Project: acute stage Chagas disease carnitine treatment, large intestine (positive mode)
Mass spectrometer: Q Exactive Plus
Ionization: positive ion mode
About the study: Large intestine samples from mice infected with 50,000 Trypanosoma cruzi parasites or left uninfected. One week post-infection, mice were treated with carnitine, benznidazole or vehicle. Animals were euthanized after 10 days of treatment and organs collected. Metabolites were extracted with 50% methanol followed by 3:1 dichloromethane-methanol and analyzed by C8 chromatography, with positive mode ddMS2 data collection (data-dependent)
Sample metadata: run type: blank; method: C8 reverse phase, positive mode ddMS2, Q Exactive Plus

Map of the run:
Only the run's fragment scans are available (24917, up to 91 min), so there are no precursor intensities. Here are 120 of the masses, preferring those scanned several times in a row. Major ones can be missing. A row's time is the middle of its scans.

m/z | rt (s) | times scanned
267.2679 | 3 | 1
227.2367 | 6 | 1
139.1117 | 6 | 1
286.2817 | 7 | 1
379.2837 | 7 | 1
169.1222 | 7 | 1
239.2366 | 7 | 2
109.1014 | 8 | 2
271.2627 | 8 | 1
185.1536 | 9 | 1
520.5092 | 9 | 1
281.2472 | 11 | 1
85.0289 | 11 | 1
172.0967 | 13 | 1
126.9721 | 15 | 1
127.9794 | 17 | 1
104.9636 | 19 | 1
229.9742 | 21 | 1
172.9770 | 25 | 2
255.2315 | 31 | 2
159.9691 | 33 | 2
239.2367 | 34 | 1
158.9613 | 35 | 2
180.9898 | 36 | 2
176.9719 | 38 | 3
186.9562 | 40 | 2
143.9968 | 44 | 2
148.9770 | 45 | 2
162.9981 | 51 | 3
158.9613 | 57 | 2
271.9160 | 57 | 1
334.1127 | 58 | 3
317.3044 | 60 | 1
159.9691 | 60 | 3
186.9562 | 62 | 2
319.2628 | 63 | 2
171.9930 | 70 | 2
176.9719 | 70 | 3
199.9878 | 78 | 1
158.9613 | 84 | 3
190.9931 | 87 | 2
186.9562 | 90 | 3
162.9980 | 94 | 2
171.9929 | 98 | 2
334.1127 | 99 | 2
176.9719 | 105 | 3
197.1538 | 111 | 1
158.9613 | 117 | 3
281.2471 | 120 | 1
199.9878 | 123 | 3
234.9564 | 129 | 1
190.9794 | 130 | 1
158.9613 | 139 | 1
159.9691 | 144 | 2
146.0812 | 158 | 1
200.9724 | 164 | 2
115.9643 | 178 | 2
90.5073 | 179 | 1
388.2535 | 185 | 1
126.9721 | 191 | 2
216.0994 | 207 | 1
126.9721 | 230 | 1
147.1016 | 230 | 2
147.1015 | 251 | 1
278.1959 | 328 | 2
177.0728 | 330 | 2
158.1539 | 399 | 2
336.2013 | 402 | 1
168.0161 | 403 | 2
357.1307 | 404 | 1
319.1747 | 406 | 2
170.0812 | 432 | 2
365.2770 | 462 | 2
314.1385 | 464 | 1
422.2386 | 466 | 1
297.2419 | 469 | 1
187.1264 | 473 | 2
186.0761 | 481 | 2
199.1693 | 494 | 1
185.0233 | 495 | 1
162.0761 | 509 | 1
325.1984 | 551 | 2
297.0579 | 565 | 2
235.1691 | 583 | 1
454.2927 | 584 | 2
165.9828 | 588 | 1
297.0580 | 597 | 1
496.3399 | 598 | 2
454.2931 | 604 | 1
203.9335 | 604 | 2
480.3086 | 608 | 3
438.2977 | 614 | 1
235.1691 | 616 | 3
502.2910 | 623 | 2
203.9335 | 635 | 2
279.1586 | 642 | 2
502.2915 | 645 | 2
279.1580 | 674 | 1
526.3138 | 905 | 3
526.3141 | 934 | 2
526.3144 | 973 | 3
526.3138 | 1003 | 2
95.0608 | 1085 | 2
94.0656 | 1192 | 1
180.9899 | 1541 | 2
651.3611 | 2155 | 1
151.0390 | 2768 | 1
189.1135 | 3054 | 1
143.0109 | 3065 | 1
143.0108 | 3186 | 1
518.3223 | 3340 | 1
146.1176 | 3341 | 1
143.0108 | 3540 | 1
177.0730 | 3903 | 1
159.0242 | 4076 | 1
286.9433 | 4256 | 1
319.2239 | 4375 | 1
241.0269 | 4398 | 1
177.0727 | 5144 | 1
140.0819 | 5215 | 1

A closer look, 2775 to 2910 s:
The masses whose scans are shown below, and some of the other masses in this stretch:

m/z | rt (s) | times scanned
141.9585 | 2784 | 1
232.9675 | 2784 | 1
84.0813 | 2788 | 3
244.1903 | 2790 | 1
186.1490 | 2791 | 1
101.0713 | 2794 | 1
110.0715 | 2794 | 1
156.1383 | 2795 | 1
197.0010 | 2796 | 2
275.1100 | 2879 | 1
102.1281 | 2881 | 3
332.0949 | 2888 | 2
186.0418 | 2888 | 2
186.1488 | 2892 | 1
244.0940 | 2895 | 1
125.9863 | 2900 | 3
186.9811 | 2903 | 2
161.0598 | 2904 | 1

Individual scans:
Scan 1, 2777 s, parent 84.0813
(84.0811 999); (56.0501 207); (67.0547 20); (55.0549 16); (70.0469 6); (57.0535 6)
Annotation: Mass differences fit C2H4 to 56.0501. By mass alone: 67.0547 C5H7+.

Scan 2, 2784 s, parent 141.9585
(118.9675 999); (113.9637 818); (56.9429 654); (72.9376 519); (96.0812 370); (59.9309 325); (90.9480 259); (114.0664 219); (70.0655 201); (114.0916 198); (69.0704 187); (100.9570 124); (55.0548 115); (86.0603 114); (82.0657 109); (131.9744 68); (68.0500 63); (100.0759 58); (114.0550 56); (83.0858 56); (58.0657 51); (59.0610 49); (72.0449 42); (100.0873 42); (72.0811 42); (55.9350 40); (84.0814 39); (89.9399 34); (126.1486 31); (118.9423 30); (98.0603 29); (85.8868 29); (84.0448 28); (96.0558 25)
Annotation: Likely inorganic or metal-containing ion.

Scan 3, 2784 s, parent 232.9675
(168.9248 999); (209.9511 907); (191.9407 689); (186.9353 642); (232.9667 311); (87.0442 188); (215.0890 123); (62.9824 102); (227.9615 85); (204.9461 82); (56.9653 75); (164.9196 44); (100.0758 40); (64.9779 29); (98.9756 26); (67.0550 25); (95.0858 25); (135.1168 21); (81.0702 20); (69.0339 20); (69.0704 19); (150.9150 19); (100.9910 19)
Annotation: Likely inorganic or metal-containing ion.

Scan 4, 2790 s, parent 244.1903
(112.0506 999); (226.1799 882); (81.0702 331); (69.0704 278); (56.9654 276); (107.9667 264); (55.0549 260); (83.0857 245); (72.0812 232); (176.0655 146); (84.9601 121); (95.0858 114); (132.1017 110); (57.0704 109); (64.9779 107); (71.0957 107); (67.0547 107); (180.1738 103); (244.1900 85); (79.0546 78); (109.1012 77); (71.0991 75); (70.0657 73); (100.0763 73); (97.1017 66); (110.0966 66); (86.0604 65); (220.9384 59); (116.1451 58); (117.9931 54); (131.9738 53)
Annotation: The ion is C13H26NO3+.
Annotated peaks:
- 244.1900 = C13H26NO3+ (precursor)
- 226.1799 = C13H24NO2+
- 180.1738 = C12H22N+
- 132.1017 = C6H14NO2+
- 110.0966 = C7H12N+
- 109.1012 = C8H13+
- 100.0763 = C5H10NO+
- 97.1017 = C7H13+
- 95.0858 = C7H11+
- 86.0604 = C4H8NO+
- 83.0857 = C6H11+
- 81.0702 = C6H9+
- 79.0546 = C6H7+
- 72.0812 = C4H10N+
- 70.0657 = C4H8N+
- 69.0704 = C5H9+
- 67.0547 = C5H7+
- 57.0704 = C4H9+
- 55.0549 = C4H7+

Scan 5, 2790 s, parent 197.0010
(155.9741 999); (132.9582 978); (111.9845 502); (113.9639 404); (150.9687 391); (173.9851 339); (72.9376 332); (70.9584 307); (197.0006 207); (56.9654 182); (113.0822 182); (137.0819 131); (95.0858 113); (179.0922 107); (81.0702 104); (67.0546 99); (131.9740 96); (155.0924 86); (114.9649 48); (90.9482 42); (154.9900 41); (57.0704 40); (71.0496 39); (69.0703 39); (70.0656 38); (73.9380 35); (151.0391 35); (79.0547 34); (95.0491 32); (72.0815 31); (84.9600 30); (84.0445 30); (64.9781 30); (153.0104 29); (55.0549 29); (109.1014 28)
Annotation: Likely inorganic or metal-containing ion.

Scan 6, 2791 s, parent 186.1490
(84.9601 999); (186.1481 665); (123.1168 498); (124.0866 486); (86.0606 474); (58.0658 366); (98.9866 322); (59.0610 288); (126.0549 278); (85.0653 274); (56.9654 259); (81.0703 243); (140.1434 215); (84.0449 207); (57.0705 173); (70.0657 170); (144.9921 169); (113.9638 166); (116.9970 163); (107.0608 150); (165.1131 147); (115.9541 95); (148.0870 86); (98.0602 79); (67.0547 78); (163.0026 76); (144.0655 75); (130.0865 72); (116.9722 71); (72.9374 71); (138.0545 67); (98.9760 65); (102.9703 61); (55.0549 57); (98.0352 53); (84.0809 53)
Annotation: Ion formula probably C10H20NO2+.

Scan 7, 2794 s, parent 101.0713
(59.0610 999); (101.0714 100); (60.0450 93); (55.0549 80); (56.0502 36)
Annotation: Likely formula C4H8N2O ([M+H]+, ion C4H9N2O+). Likely class: Carboxylic acids and derivatives.
Structure candidates for C4H8N2O [M+H]+, most likely first:
- N-(1-aminoethylidene)acetamide, CC(=O)N=C(C)N 0.10
- N-(methyliminomethyl)acetamide, CN=CNC(C)=O 0.05
- something else 0.85
Annotated peaks:
- 101.0714 = C4H9N2O+ (precursor)
- 60.0450 = C2H6NO+
- 59.0610 = C2H7N2+

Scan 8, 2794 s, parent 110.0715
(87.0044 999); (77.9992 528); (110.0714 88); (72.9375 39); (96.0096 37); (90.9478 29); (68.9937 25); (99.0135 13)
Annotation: Ion formula probably C5H8N3+. A better scan would help confirm this. Some main peaks are unassigned, so the spectrum may be mixed.

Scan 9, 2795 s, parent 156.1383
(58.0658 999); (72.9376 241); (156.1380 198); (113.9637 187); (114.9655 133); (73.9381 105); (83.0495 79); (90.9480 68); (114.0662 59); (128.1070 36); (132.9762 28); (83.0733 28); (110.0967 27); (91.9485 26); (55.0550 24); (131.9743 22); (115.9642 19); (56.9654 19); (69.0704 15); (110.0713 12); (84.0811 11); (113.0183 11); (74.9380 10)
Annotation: Likely Triacetonamine, CC1(C)CC(=O)CC(C)(C)N1 (C9H17NO, [M+H]+). Likely class: Piperidines.
Structure candidates for C9H17NO [M+H]+, most likely first:
- Triacetonamine, CC1(C)CC(=O)CC(C)(C)N1 0.88
- something else 0.12
Annotated peaks:
- 156.1380 = C9H18NO+ (precursor)
- 83.0495 = C5H7O+
- 58.0658 = C3H8N+

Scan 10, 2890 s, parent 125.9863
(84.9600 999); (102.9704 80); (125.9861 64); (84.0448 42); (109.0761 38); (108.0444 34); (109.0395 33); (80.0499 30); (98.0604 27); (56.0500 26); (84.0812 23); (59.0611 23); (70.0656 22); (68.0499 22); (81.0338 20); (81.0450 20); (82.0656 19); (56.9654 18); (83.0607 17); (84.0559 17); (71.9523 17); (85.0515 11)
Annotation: Reads as calcium adduct ion (CaC3H4NO2+).

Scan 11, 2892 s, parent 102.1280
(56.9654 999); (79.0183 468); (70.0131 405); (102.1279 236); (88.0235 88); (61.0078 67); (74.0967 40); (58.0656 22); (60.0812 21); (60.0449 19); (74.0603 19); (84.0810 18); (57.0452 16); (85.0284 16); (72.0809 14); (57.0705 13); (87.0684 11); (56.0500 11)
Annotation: Ion formula probably C6H16N+. The call may need more than this one scan. Some main peaks are unassigned, so the spectrum may be mixed.

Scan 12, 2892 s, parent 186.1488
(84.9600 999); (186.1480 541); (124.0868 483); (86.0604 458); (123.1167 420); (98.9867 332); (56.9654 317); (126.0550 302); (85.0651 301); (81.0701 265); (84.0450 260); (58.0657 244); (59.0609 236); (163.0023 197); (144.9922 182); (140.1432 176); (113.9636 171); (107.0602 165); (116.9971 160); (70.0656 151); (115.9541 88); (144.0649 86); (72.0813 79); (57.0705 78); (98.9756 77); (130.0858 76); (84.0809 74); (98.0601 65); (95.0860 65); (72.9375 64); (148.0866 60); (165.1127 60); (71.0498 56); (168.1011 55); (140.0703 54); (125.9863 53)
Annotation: Ion formula probably C10H20NO2+.

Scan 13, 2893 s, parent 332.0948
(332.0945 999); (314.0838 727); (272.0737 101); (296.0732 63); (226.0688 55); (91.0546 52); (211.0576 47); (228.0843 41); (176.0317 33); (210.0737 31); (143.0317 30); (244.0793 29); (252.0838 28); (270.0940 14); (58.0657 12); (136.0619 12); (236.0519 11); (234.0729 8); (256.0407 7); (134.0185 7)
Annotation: Tentatively CC(=O)NC1CC(O)(C(=O)O)OC(C(O)C(O)CO)C1O or a related isomer (C11H19NO9, [M+Na]+). Likely class: Organooxygen compounds.
Annotated peaks:
- 332.0945 = C11H19NNaO9+ (precursor)
- 314.0838 = C11H17NNaO8+
- 272.0737 = C9H15NNaO7+
- 228.0843 = C8H15NNaO5+
- 226.0688 = C8H13NNaO5+
- 211.0576 = C8H12NaO5+
- 210.0737 = C8H13NNaO4+
- 143.0317 = C4H8NaO4+
- 91.0546 = C7H7+

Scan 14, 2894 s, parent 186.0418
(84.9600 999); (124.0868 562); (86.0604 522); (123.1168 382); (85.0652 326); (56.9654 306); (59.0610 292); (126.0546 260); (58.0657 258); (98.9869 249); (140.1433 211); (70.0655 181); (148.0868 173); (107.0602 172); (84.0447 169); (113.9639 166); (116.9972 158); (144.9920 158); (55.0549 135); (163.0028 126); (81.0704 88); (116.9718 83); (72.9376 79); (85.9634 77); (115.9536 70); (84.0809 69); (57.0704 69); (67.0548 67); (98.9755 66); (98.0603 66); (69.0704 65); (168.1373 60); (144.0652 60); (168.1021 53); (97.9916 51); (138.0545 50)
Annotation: By mass alone: 107.0602 C6H7N2+, 98.0603 C5H8NO+, 84.0447 C4H6NO+, 81.0704 C6H9+, 70.0655 C4H8N+, 69.0704 C5H9+, 67.0548 C5H7+, 57.0704 C4H9+.

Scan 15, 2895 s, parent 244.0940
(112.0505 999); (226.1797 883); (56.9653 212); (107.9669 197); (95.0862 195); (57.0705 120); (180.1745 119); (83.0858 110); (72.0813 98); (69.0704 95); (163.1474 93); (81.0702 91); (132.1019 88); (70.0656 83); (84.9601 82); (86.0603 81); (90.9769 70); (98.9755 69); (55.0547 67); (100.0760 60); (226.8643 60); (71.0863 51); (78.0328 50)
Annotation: The ion is C12H15NNaO3+. This ion alone may not settle the call.
Annotated peaks:
- 100.0760 = C5H10NO+
- 95.0862 = C7H11+
- 86.0603 = C4H8NO+
- 83.0858 = C6H11+
- 81.0702 = C6H9+
- 72.0813 = C4H10N+
- 71.0863 = C5H11+
- 70.0656 = C4H8N+
- 69.0704 = C5H9+
- 57.0705 = C4H9+
- 55.0547 = C4H7+

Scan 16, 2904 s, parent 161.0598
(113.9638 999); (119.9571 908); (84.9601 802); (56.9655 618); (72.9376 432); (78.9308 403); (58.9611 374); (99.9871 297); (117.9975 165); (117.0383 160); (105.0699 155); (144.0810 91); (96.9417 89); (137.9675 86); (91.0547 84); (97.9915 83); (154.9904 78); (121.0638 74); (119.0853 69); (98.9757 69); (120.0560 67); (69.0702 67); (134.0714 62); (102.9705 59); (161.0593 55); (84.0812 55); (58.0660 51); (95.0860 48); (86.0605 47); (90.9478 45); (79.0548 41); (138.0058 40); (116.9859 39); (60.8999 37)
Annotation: By mass alone: 120.0560 C6H6N3+, 105.0699 C8H9+, 91.0547 C7H7+, 84.0812 C5H10N+.

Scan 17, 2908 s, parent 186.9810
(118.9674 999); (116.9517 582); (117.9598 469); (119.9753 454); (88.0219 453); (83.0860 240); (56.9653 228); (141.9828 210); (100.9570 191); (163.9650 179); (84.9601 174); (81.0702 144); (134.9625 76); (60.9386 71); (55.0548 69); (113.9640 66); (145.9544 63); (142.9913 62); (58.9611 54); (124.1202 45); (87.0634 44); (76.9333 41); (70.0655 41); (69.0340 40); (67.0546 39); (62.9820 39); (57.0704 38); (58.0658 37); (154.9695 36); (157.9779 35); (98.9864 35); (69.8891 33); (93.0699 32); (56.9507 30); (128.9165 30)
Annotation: Likely inorganic or metal-containing ion.

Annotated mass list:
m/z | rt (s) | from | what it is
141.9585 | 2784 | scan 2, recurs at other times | probably an inorganic or metal-containing ion (perhaps background, or a peak's tail)
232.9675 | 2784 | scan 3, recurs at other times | probably an inorganic or metal-containing ion (perhaps background, or a peak's tail)
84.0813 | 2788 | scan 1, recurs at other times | no label (perhaps background, or a peak's tail)
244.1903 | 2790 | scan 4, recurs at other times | C13H26NO3+ (perhaps background, or a peak's tail)
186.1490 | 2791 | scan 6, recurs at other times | tentatively C10H20NO2+ (perhaps background, or a peak's tail)
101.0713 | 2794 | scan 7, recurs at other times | probably C4H8N2O [M+H]+ (perhaps background, or a peak's tail)
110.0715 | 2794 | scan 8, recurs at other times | tentatively C5H8N3+ (the spectrum may be mixed) (perhaps background, or a peak's tail)
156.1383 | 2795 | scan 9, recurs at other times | likely Triacetonamine, C9H17NO [M+H]+, usually a lab contaminant (perhaps background, or a peak's tail)
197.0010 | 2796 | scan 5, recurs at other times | probably an inorganic or metal-containing ion (perhaps background, or a peak's tail)
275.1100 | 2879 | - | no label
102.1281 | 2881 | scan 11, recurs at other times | tentatively C6H16N+ (the spectrum may be mixed) (perhaps background, or a peak's tail)
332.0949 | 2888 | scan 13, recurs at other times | tentatively CC(=O)NC1CC(O)(C(=O)O)OC(C(O)C(O)CO)C1O or an isomer, C11H19NO9 [M+Na]+ (perhaps background, or a peak's tail)
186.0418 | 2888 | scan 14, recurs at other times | no label (perhaps background, or a peak's tail)
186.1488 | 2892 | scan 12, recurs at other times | tentatively C10H20NO2+ (perhaps background, or a peak's tail)
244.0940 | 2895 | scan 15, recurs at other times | probably C12H15NNaO3+ (perhaps background, or a peak's tail)
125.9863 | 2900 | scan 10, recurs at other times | probably a calcium adduct ion (perhaps background, or a peak's tail)
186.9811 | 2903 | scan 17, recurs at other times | probably an inorganic or metal-containing ion (perhaps background, or a peak's tail)
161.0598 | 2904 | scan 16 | no label